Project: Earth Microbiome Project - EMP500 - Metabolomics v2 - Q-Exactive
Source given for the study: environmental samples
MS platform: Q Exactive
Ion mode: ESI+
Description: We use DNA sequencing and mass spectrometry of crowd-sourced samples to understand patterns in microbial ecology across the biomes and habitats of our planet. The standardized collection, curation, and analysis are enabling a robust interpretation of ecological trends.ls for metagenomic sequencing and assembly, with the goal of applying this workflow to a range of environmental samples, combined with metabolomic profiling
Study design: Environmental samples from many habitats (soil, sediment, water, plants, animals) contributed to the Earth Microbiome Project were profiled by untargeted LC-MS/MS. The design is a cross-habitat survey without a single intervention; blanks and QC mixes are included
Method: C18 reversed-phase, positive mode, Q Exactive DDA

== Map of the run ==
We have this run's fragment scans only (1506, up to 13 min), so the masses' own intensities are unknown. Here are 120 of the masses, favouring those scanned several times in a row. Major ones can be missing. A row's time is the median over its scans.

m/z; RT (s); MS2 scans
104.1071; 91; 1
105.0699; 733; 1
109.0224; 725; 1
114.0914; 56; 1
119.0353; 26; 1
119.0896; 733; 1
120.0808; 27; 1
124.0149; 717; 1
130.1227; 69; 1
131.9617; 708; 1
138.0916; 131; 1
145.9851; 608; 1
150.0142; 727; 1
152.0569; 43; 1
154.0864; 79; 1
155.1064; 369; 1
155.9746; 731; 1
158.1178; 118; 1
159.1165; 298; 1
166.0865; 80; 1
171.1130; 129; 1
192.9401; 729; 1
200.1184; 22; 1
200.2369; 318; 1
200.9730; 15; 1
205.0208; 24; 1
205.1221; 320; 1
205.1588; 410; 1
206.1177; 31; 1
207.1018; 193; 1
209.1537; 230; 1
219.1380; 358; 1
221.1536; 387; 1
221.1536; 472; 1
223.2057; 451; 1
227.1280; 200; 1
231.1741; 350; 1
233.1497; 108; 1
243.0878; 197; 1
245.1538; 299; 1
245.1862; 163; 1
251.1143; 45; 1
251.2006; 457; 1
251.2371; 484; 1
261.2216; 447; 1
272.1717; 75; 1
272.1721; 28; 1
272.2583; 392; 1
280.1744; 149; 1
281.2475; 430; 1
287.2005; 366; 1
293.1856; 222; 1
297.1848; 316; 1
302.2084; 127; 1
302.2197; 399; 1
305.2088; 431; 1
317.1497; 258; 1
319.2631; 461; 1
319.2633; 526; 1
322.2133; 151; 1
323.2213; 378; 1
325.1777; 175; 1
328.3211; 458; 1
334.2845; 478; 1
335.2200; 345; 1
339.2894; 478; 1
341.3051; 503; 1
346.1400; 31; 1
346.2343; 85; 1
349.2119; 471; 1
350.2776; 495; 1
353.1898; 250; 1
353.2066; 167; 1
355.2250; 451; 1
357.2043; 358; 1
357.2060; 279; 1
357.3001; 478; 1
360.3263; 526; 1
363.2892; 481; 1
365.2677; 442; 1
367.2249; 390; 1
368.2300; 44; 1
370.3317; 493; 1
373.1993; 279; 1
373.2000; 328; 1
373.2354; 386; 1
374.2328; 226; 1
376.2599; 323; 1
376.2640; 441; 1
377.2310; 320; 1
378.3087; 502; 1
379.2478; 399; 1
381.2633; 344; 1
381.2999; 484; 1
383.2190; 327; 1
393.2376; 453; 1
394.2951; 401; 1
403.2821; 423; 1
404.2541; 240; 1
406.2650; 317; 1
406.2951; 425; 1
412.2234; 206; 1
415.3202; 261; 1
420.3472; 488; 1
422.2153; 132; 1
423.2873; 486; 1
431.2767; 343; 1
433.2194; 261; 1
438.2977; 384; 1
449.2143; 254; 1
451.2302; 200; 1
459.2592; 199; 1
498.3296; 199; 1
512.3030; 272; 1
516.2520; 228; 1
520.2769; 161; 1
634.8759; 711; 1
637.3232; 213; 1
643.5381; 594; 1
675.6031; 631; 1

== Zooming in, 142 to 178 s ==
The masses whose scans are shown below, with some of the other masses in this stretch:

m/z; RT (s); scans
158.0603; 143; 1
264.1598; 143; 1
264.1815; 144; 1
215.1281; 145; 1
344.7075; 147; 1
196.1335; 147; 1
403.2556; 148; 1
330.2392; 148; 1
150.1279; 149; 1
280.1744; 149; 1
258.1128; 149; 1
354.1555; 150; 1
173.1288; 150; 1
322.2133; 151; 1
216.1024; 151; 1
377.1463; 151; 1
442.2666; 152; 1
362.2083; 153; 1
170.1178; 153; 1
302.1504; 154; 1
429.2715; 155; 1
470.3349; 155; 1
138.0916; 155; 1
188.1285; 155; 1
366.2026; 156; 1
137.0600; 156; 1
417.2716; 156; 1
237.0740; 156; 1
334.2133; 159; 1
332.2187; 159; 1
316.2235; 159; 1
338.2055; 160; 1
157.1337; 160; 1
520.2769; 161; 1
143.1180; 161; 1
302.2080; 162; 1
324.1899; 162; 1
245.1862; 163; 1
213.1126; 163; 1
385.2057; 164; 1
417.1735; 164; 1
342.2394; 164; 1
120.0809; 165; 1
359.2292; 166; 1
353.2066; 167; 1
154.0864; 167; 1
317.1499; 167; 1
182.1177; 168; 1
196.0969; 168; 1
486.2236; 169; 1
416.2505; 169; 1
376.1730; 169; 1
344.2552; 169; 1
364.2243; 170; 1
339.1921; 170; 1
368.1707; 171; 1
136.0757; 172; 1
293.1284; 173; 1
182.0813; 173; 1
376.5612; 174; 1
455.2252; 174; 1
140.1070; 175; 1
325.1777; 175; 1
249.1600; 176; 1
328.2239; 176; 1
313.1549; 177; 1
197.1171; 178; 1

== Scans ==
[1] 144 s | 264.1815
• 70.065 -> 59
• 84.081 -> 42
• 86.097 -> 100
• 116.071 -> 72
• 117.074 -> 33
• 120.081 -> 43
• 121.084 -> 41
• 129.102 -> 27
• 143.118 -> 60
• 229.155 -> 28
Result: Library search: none. No confident formula. Low-mass fragments fit 143.118 C7H15N2O+, 129.102 C6H13N2O+, 116.071 C5H10NO2+, 86.097 C5H12N+, 84.081 C5H10N+, 70.065 C4H8N+.

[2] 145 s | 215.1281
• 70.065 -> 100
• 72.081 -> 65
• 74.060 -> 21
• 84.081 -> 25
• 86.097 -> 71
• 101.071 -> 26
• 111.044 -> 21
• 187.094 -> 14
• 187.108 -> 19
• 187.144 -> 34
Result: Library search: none. No confident formula. Low-mass fragments fit 111.044 C6H7O2+, 86.097 C5H12N+, 84.081 C5H10N+, 72.081 C4H10N+, 70.065 C4H8N+.

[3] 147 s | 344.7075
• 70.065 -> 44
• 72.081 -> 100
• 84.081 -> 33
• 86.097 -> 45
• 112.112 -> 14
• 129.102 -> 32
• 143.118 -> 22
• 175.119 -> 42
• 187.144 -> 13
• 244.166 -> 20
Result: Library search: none. No confident formula. Low-mass fragments fit 143.118 C7H15N2O+, 129.102 C6H13N2O+, 112.112 C7H14N+, 86.097 C5H12N+, 84.081 C5H10N+, 72.081 C4H10N+, 70.065 C4H8N+.

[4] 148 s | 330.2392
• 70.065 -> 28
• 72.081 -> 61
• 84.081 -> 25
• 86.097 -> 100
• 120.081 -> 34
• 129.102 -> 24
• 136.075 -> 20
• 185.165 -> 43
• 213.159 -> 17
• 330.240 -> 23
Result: Ion C16H32N3O4+, likely [M+H]+ of C16H31N3O4; structure open. Estimated probability 0.94.
Ranked candidates for C16H31N3O4 [M+H]+:
Leu-Val-Val, CC(C)CC(N)C(=O)NC(C(=O)NC(C(=O)O)C(C)C)C(C)C 11%
Ile-Val-Val, CCC(C)C(N)C(=O)NC(C(=O)NC(C(=O)O)C(C)C)C(C)C 5%
Val-Ile-Val, CCC(C)C(NC(=O)C(N)C(C)C)C(=O)NC(C(=O)O)C(C)C 5%
Val-Leu-Val, CC(C)CC(NC(=O)C(N)C(C)C)C(=O)NC(C(=O)O)C(C)C 3%
none of these 76%
Fragment ions:
330.240: precursor
213.159: C11H21N2O2+
185.165: C10H21N2O+
136.075: C8H10NO+
129.102: C6H13N2O+
120.081: C8H10N+
86.097: C5H12N+
84.081: C5H10N+
72.081: C4H10N+
70.065: C4H8N+

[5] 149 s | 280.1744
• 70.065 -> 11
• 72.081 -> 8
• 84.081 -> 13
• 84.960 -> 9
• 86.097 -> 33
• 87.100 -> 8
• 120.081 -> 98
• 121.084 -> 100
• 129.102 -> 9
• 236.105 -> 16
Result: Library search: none. No confident formula. Low-mass fragments fit 129.102 C6H13N2O+, 120.081 C8H10N+, 86.097 C5H12N+, 84.081 C5H10N+, 72.081 C4H10N+, 70.065 C4H8N+.

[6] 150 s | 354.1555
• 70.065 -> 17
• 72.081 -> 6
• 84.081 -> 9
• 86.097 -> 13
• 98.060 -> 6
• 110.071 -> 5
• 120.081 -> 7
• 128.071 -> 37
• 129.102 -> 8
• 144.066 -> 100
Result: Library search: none. Candidate ion formulas, none certain: C18H20N5O3+ 0.11. Low-mass fragments fit 144.066 C6H10NO3+, 129.102 C6H13N2O+, 128.071 C6H10NO2+, 120.081 C8H10N+, 110.071 C5H8N3+, 98.060 C5H8NO+, 86.097 C5H12N+, 84.081 C5H10N+, 72.081 C4H10N+, 70.065 C4H8N+.

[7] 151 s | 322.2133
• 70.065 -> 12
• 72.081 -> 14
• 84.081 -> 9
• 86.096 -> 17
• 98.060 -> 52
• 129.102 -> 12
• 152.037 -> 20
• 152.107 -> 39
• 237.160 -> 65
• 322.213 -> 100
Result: Tentative composition C17H28N3O3+. Estimated probability 0.78.
Fragment ions:
322.213: precursor
237.160: C13H21N2O2+ (loss of C4H7NO)
152.107: C9H14NO+
129.102: C6H13N2O+
98.060: C5H8NO+
86.096: C5H12N+
84.081: C5H10N+
72.081: C4H10N+
70.065: C4H8N+

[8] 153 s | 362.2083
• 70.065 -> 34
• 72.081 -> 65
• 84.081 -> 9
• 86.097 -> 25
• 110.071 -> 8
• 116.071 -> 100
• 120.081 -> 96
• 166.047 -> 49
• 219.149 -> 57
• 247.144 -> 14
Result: Ion C19H28N3O4+, likely [M+H]+ of C19H27N3O4; structure open. Estimated probability 0.87. Likely class: Carboxylic acids and derivatives.
Ranked candidates for C19H27N3O4 [M+H]+:
Val-Phe-Pro, CC(C)C(N)C(=O)NC(Cc1ccccc1)C(=O)N1CCCC1C(=O)O 43%
none of these 57%
Fragment ions:
247.144: C14H19N2O2+
219.149: C13H19N2O+
120.081: C8H10N+
116.071: C5H10NO2+
110.071: C5H8N3+
86.097: C5H12N+
84.081: C5H10N+
72.081: C4H10N+
70.065: C4H8N+

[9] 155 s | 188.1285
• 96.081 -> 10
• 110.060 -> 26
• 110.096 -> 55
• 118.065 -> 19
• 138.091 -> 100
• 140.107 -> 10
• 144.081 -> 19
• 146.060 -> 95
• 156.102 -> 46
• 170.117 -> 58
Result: Ion C9H18NO3+, likely [M+H]+ of C9H17NO3; structure open. Estimated probability 0.73.
Fragment ions:
170.117: C9H16NO2+ (loss of H2O)
156.102: C8H14NO2+ (loss of CH4O)
140.107: C8H14NO+ (loss of CH4O2)
138.091: C8H12NO+
118.065: C8H8N+
110.096: C7H12N+ (loss of C2H6O3)
110.060: C6H8NO+
96.081: C6H10N+ (loss of C3H8O3)

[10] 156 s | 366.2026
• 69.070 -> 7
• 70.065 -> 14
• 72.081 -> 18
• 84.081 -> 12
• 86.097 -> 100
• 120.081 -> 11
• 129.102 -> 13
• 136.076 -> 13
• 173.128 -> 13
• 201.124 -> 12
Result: [M+H]+ of C18H27N3O5; a weak lead is Ser-Ile-Phe, CCC(C)C(NC(=O)C(N)CO)C(=O)NC(Cc1ccccc1)C(=O)O or something close to it. Estimated probability 0.51. Likely class: Polypeptides.
Fragment ions:
201.124: C9H17N2O3+
173.128: C8H17N2O2+
136.076: C8H10NO+
129.102: C6H13N2O+
120.081: C8H10N+
86.097: C5H12N+
84.081: C5H10N+
72.081: C4H10N+
70.065: C4H8N+
69.070: C5H9+

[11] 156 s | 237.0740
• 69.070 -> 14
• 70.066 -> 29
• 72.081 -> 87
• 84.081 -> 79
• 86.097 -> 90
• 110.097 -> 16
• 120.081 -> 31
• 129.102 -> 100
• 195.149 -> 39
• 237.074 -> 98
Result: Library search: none. No confident formula. Low-mass fragments fit 129.102 C6H13N2O+, 86.097 C5H12N+, 84.081 C5H10N+, 72.081 C4H10N+, 70.066 C4H8N+, 69.070 C5H9+.

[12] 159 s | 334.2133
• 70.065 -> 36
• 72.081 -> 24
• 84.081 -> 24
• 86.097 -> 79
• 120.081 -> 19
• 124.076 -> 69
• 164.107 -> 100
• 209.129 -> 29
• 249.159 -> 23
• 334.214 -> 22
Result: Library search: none. Candidate ion formulas, none certain: C18H28N3O3+ 0.20. Low-mass fragments fit 164.107 C10H14NO+, 124.076 C7H10NO+, 120.081 C8H10N+, 86.097 C5H12N+, 84.081 C5H10N+, 72.081 C4H10N+, 70.065 C4H8N+.

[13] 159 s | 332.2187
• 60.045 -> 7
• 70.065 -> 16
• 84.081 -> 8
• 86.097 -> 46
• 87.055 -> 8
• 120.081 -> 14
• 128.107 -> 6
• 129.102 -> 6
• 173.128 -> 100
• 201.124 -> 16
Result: Ion C15H30N3O5+, likely [M+H]+ of C15H29N3O5; structure open. Estimated probability 0.96.
Ranked candidates for C15H29N3O5 [M+H]+:
Ser-Ile-Ile, CCC(C)C(NC(=O)C(NC(=O)C(N)CO)C(C)CC)C(=O)O 16%
Ser-Ile-Leu, CCC(C)C(NC(=O)C(N)CO)C(=O)NC(CC(C)C)C(=O)O 10%
Ser-Leu-Leu, CC(C)CC(NC(=O)C(CC(C)C)NC(=O)C(N)CO)C(=O)O 4%
Ser-Leu-Ile, CCC(C)C(NC(=O)C(CC(C)C)NC(=O)C(N)CO)C(=O)O 4%
none of these 66%
Fragment ions:
201.124: C9H17N2O3+
173.128: C8H17N2O2+
129.102: C6H13N2O+
128.107: C7H14NO+
120.081: C8H10N+
87.055: C3H7N2O+
86.097: C5H12N+
84.081: C5H10N+
70.065: C4H8N+
60.045: C2H6NO+

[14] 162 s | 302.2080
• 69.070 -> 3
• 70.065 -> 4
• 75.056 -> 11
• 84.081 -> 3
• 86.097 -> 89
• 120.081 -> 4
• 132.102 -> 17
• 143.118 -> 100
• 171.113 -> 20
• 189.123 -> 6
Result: Ion C14H28N3O4+, likely [M+H]+ of C14H27N3O4; structure open. Estimated probability 0.99.
Ranked candidates for C14H27N3O4 [M+H]+:
Gly-Ile-Ile, CCC(C)C(NC(=O)C(NC(=O)CN)C(C)CC)C(=O)O 17%
Gly-Leu-Ile, CCC(C)C(NC(=O)C(CC(C)C)NC(=O)CN)C(=O)O 5%
Gly-Ile-Leu, CCC(C)C(NC(=O)CN)C(=O)NC(CC(C)C)C(=O)O 4%
none of these 74%
Fragment ions:
189.123: C8H17N2O3+
171.113: C8H15N2O2+
143.118: C7H15N2O+
132.102: C6H14NO2+
120.081: C8H10N+
86.097: C5H12N+
75.056: C2H7N2O+
70.065: C4H8N+

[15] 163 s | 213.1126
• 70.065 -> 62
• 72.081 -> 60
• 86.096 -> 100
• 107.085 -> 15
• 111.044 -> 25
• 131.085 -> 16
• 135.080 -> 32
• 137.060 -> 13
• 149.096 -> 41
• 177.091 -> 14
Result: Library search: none. No confident formula. Neutral losses: 2 H2O to 177.091, CH2O2 + H2O to 149.096. Low-mass fragments fit 149.096 C10H13O+, 135.080 C9H11O+, 111.044 C6H7O2+, 107.085 C8H11+, 72.081 C4H10N+, 70.065 C4H8N+.

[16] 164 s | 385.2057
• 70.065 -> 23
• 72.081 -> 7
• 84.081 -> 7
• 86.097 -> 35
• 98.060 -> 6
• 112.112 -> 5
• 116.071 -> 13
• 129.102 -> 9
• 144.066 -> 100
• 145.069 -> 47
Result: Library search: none. No confident formula. Low-mass fragments fit 144.066 C6H10NO3+, 129.102 C6H13N2O+, 116.071 C5H10NO2+, 112.112 C7H14N+, 98.060 C5H8NO+, 86.097 C5H12N+, 84.081 C5H10N+, 72.081 C4H10N+, 70.065 C4H8N+.

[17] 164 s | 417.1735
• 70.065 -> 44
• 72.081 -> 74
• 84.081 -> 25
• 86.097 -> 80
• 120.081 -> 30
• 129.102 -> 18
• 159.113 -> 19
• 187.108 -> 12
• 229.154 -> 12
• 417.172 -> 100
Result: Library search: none. Candidate ion formulas, none certain: C15H25N6O8+ 0.20. Low-mass fragments fit 159.113 C7H15N2O2+, 129.102 C6H13N2O+, 120.081 C8H10N+, 86.097 C5H12N+, 84.081 C5H10N+, 72.081 C4H10N+, 70.065 C4H8N+.

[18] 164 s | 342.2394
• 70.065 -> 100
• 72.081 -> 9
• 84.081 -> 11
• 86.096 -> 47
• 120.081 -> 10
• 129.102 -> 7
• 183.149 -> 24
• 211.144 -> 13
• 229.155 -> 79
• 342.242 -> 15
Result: Ion C17H32N3O4+, likely [M+H]+ of C17H31N3O4; structure open. Estimated probability 0.97.
Ranked candidates for C17H31N3O4 [M+H]+:
diprotin A, CCC(C)C(N)C(=O)N1CCCC1C(=O)NC(C(=O)O)C(C)CC 13%
Ile-Leu-Pro, CCC(C)C(N)C(=O)NC(CC(C)C)C(=O)N1CCCC1C(=O)O 5%
Ile-Ile-Pro, CCC(C)C(N)C(=O)NC(C(=O)N1CCCC1C(=O)O)C(C)CC 4%
none of these 78%
Fragment ions:
342.242: precursor
229.155: C11H21N2O3+
211.144: C11H19N2O2+
183.149: C10H19N2O+
129.102: C6H13N2O+
120.081: C8H10N+
86.096: C5H12N+
84.081: C5H10N+
72.081: C4H10N+
70.065: C4H8N+

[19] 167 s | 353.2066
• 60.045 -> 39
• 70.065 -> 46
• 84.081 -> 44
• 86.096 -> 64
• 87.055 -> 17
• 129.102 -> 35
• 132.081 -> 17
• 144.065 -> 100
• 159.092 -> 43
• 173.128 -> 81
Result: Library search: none. Candidate ion formulas, none certain: C18H29N2O5+ 0.59. Assuming C18H29N2O5+: fragments: 173.128 C8H17N2O2+, 159.092 C10H11N2+, 144.065 C6H10NO3+, 132.081 C9H10N+, 129.102 C6H13N2O+, 87.055 C3H7N2O+, 86.096 C5H12N+, 84.081 C5H10N+, 70.065 C4H8N+, 60.045 C2H6NO+.

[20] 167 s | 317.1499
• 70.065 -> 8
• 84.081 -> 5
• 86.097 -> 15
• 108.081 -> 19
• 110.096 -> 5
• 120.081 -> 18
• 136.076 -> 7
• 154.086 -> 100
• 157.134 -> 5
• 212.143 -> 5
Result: C17H21N2O4+ fits the precursor's mass; [M+H]+ of C17H20N2O4. Structure not assigned.
Fragment ions:
212.143: C15H18N+
154.086: C8H12NO2+
136.076: C8H10NO+
120.081: C8H10N+
110.096: C7H12N+
108.081: C7H10N+
86.097: C5H12N+
84.081: C5H10N+
70.065: C4H8N+

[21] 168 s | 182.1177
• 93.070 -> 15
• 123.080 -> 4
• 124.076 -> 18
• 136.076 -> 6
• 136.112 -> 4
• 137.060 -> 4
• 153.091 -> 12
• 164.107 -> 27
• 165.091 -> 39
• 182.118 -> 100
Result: Composition C10H16NO2+; not identified further. Estimated probability 0.99.
Fragment ions:
182.118: precursor
165.091: C10H13O2+ (loss of NH3)
164.107: C10H14NO+ (loss of H2O)
153.091: C9H13O2+ (loss of CH3N)
137.060: C8H9O2+ (loss of C2H7N)
136.112: C9H14N+ (loss of CH2O2)
136.076: C8H10NO+ (loss of C2H6O)
124.076: C7H10NO+ (loss of C3H6O)
123.080: C8H11O+ (loss of C2H5NO)
93.070: C7H9+ (loss of C3H7NO2)

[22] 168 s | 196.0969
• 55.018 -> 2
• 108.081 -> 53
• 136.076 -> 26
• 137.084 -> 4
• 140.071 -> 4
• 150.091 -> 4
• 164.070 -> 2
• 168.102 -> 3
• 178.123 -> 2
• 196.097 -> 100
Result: Composition C10H14NO3+; not identified further. Estimated probability 1.00.
Fragment ions:
196.097: precursor
168.102: C9H14NO2+ (loss of CO)
164.070: C9H10NO2+ (loss of CH4O)
150.091: C9H12NO+ (loss of CH2O2)
140.071: C7H10NO2+ (loss of C3H4O)
136.076: C8H10NO+ (loss of C2H4O2)
108.081: C7H10N+ (loss of C3H4O3)

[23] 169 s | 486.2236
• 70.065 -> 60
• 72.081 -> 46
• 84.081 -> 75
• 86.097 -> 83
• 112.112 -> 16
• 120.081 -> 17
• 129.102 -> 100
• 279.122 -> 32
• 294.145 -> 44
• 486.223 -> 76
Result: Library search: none. Candidate ion formulas, none certain: C25H32N3O7+ 0.40. Low-mass fragments fit 129.102 C6H13N2O+, 120.081 C8H10N+, 112.112 C7H14N+, 86.097 C5H12N+, 84.081 C5H10N+, 72.081 C4H10N+, 70.065 C4H8N+.

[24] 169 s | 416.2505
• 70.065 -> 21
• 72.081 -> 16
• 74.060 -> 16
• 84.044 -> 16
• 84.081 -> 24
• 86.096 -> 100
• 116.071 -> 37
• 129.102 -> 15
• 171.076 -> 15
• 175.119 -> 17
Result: Tentative composition C17H38NO10+. This scan alone may not settle the call. Estimated probability 0.85.

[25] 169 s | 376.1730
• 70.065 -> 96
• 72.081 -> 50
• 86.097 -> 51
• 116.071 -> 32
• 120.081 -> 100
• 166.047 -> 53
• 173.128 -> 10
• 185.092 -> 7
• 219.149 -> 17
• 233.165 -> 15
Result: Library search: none. Candidate ion formulas, none certain: C16H22N7O4+ 0.09. Low-mass fragments fit 173.128 C8H17N2O2+, 120.081 C8H10N+, 116.071 C5H10NO2+, 86.097 C5H12N+, 72.081 C4H10N+, 70.065 C4H8N+.

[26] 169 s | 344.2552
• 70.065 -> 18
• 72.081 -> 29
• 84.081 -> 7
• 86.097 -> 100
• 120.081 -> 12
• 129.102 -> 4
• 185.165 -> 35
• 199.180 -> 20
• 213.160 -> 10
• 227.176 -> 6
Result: Ion C17H34N3O4+, likely [M+H]+ of C17H33N3O4; structure open. Estimated probability 0.96.
Ranked candidates for C17H33N3O4 [M+H]+:
Val-Ile-Ile, CCC(C)C(NC(=O)C(NC(=O)C(N)C(C)C)C(C)CC)C(=O)O 6%
Val-Ile-Leu, CCC(C)C(NC(=O)C(N)C(C)C)C(=O)NC(CC(C)C)C(=O)O 4%
Val-Leu-Ile, CCC(C)C(NC(=O)C(CC(C)C)NC(=O)C(N)C(C)C)C(=O)O 3%
none of these 87%
Fragment ions:
227.176: C12H23N2O2+
213.160: C11H21N2O2+
199.180: C11H23N2O+
185.165: C10H21N2O+
129.102: C6H13N2O+
120.081: C8H10N+
86.097: C5H12N+
84.081: C5H10N+
72.081: C4H10N+
70.065: C4H8N+

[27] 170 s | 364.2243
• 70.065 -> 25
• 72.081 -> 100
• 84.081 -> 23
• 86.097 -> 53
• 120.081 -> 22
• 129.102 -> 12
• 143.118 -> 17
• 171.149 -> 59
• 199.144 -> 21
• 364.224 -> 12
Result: Ion C19H30N3O4+, likely [M+H]+ of C19H29N3O4; structure open. Estimated probability 0.96. Likely class: Polypeptides.
Ranked candidates for C19H29N3O4 [M+H]+:
Val-Val-Phe, CC(C)C(N)C(=O)NC(C(=O)NC(Cc1ccccc1)C(=O)O)C(C)C 18%
none of these 82%
Fragment ions:
364.224: precursor
199.144: C10H19N2O2+
171.149: C9H19N2O+
143.118: C7H15N2O+
129.102: C6H13N2O+
120.081: C8H10N+
86.097: C5H12N+
84.081: C5H10N+
72.081: C4H10N+
70.065: C4H8N+

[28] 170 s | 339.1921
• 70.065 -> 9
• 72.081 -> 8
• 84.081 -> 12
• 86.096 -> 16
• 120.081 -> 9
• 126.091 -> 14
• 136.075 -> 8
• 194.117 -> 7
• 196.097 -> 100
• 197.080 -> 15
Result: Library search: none. Candidate ion formulas, none certain: C17H27N2O5+ 0.33. Low-mass fragments fit 136.075 C8H10NO+, 126.091 C7H12NO+, 120.081 C8H10N+, 86.096 C5H12N+, 84.081 C5H10N+, 72.081 C4H10N+, 70.065 C4H8N+.

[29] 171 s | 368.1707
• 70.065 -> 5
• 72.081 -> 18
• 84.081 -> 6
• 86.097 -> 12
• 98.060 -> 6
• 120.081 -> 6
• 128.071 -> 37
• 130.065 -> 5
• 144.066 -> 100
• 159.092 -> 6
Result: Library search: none. No confident formula. Low-mass fragments fit 159.092 C10H11N2+, 144.066 C6H10NO3+, 128.071 C6H10NO2+, 120.081 C8H10N+, 98.060 C5H8NO+, 86.097 C5H12N+, 84.081 C5H10N+, 72.081 C4H10N+.

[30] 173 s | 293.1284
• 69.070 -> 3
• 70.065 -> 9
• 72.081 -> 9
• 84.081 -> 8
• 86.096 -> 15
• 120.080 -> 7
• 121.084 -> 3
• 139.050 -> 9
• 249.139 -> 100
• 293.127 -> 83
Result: Tentative composition C18H17N2O2+. Estimated probability 0.65.
Fragment ions:
293.127: precursor
249.139: C17H17N2+ (loss of CO2)
139.050: C6H7N2O2+
120.080: C8H10N+
84.081: C5H10N+
72.081: C4H10N+
70.065: C4H8N+

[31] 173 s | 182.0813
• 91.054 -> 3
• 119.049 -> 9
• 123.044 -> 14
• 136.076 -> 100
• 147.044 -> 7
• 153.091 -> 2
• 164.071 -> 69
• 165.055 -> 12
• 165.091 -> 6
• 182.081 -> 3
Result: C9H11NO3, [M+H]+: Tyrosine or an isomer (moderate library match). c1cc(CC(N)C(=O)O)ccc1O.
Fragment ions:
182.081: precursor
165.055: C9H9O3+ (loss of NH3)
147.044: C9H7O2+ (loss of H2O + NH3)
136.076: C8H10NO+ (loss of CH2O2)
123.044: C7H7O2+ (loss of C2H5NO)
119.049: C8H7O+ (loss of CH5NO2)
91.054: C7H7+ (loss of C2H5NO3)

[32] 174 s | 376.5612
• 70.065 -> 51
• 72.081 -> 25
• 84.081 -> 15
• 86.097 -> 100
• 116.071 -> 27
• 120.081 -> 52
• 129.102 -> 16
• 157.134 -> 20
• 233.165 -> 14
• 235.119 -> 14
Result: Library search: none. No confident formula. Low-mass fragments fit 157.134 C8H17N2O+, 129.102 C6H13N2O+, 120.081 C8H10N+, 116.071 C5H10NO2+, 86.097 C5H12N+, 84.081 C5H10N+, 72.081 C4H10N+, 70.065 C4H8N+.

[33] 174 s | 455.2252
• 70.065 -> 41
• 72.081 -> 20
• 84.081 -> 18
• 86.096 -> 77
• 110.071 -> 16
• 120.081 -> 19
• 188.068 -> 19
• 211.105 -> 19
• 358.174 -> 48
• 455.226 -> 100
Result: Ion C22H32N4NaO5+, likely [M+Na]+ of C22H32N4O5; structure open. Estimated probability 0.86.
Fragment ions:
455.226: precursor
358.174: C17H25N3NaO4+ (loss of C5H7NO)
211.105: C8H16N2NaO3+
188.068: C9H11NNaO2+
120.081: C8H10N+
110.071: C5H8N3+
86.096: C5H12N+
84.081: C5H10N+
72.081: C4H10N+
70.065: C4H8N+

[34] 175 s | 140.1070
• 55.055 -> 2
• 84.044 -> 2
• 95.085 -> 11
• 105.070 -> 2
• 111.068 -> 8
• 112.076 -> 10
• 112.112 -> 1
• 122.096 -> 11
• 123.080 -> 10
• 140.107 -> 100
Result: Composition C8H14NO+; not identified further. Estimated probability 0.99.
Fragment ions:
140.107: precursor
123.080: C8H11O+ (loss of NH3)
122.096: C8H12N+ (loss of H2O)
112.112: C7H14N+ (loss of CO)
112.076: C6H10NO+ (loss of C2H4)
105.070: C8H9+ (loss of H2O + NH3)
95.085: C7H11+ (loss of CH3NO)
84.044: C4H6NO+ (loss of C4H8)
55.055: C4H7+ (loss of C4H7NO)

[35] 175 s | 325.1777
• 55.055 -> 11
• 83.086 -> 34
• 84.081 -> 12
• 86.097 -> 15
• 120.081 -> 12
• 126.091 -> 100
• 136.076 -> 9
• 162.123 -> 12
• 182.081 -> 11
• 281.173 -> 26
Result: Tentative composition C16H25N2O5+. Estimated probability 0.58.
Fragment ions:
182.081: C9H12NO3+
136.076: C8H10NO+
126.091: C7H12NO+
120.081: C8H10N+
86.097: C5H12N+
84.081: C5H10N+
83.086: C6H11+
55.055: C4H7+

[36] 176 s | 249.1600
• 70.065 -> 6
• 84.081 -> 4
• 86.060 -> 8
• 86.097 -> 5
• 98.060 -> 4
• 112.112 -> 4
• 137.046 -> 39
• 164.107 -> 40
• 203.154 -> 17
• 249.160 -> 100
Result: Tentative composition C14H21N2O2+. Estimated probability 0.80.
Fragment ions:
249.160: precursor
203.154: C13H19N2+ (loss of CH2O2)
164.107: C10H14NO+ (loss of C4H7NO)
112.112: C7H14N+
98.060: C5H8NO+
86.097: C5H12N+
86.060: C4H8NO+
84.081: C5H10N+
70.065: C4H8N+

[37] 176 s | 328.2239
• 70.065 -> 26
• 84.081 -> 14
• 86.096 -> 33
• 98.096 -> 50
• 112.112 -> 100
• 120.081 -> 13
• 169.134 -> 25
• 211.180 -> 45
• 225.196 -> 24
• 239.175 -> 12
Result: Tentative composition C16H30N3O4+. Estimated probability 0.53.
Fragment ions:
239.175: C13H23N2O2+ (loss of C3H7NO2)
225.196: C13H25N2O+
211.180: C12H23N2O+
169.134: C9H17N2O+
120.081: C8H10N+
112.112: C7H14N+
98.096: C6H12N+
86.096: C5H12N+
84.081: C5H10N+
70.065: C4H8N+

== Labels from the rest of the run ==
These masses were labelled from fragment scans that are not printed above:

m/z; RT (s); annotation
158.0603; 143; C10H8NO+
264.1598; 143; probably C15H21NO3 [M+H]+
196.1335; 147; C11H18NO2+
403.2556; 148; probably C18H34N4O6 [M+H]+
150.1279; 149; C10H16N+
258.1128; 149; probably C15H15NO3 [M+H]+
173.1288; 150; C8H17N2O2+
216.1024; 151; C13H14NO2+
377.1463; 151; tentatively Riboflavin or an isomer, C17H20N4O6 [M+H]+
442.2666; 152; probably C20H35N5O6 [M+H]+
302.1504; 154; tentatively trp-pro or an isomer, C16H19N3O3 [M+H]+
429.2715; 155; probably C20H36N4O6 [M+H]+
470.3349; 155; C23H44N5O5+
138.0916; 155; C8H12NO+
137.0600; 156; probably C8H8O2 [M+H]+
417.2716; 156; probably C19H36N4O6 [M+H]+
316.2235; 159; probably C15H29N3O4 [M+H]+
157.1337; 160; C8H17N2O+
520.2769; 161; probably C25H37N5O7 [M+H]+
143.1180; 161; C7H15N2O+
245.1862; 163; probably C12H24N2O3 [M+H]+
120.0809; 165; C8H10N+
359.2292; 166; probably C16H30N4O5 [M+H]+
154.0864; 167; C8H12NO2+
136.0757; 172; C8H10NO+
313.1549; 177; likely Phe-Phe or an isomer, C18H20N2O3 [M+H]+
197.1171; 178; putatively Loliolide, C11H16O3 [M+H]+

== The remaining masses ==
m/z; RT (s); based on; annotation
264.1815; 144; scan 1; unassigned
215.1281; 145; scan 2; unassigned
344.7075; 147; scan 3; unassigned
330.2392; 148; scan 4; probably C16H31N3O4 [M+H]+
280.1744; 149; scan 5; unassigned
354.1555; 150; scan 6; unassigned
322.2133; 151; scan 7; tentatively C17H28N3O3+
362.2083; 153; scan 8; probably C19H27N3O4 [M+H]+
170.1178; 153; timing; probably [M+H-H2O]+ of the molecule that gives 188.1285 (C9H17NO3)
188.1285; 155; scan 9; probably C9H17NO3 [M+H]+
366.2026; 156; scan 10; tentatively Ser-Ile-Phe or an isomer, C18H27N3O5 [M+H]+
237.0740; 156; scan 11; unassigned
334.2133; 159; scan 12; unassigned
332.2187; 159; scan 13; probably C15H29N3O5 [M+H]+
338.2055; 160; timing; probably [M+Na]+ of the molecule that gives 316.2235 (C15H29N3O4)
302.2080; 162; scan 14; probably C14H27N3O4 [M+H]+
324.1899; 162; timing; probably [M+Na]+ of the molecule that gives 302.2080 (C14H27N3O4)
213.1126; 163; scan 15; unassigned
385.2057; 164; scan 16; unassigned
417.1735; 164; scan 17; unassigned
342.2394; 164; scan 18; probably C17H31N3O4 [M+H]+
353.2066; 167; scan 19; unassigned
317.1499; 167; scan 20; probably C17H20N2O4 [M+H]+
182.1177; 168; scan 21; C10H16NO2+
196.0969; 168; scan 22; C10H14NO3+
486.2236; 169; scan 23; unassigned
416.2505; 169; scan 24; tentatively C17H38NO10+
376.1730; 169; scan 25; unassigned
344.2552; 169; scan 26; probably C17H33N3O4 [M+H]+
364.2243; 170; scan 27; probably C19H29N3O4 [M+H]+
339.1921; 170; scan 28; unassigned
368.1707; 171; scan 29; unassigned
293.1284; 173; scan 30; tentatively C18H17N2O2+
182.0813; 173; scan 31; tentatively Tyrosine or an isomer, C9H11NO3 [M+H]+
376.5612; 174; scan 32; unassigned
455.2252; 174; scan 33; probably C22H32N4O5 [M+Na]+
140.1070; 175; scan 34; C8H14NO+
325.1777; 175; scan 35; tentatively C16H25N2O5+
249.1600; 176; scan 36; tentatively C14H21N2O2+
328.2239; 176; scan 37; tentatively C16H30N3O4+

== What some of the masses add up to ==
- At 155 s, 2 masses probably come from one molecule, C9H17NO3: 188.1285 [M+H]+ and 170.1178 [M+H-H2O]+.
- At 159 s, 2 masses probably come from one molecule, C15H29N3O4: 316.2235 [M+H]+ and 338.2055 [M+Na]+.
- At 162 s, 2 masses probably come from one molecule, C14H27N3O4: 302.2080 [M+H]+ and 324.1899 [M+Na]+.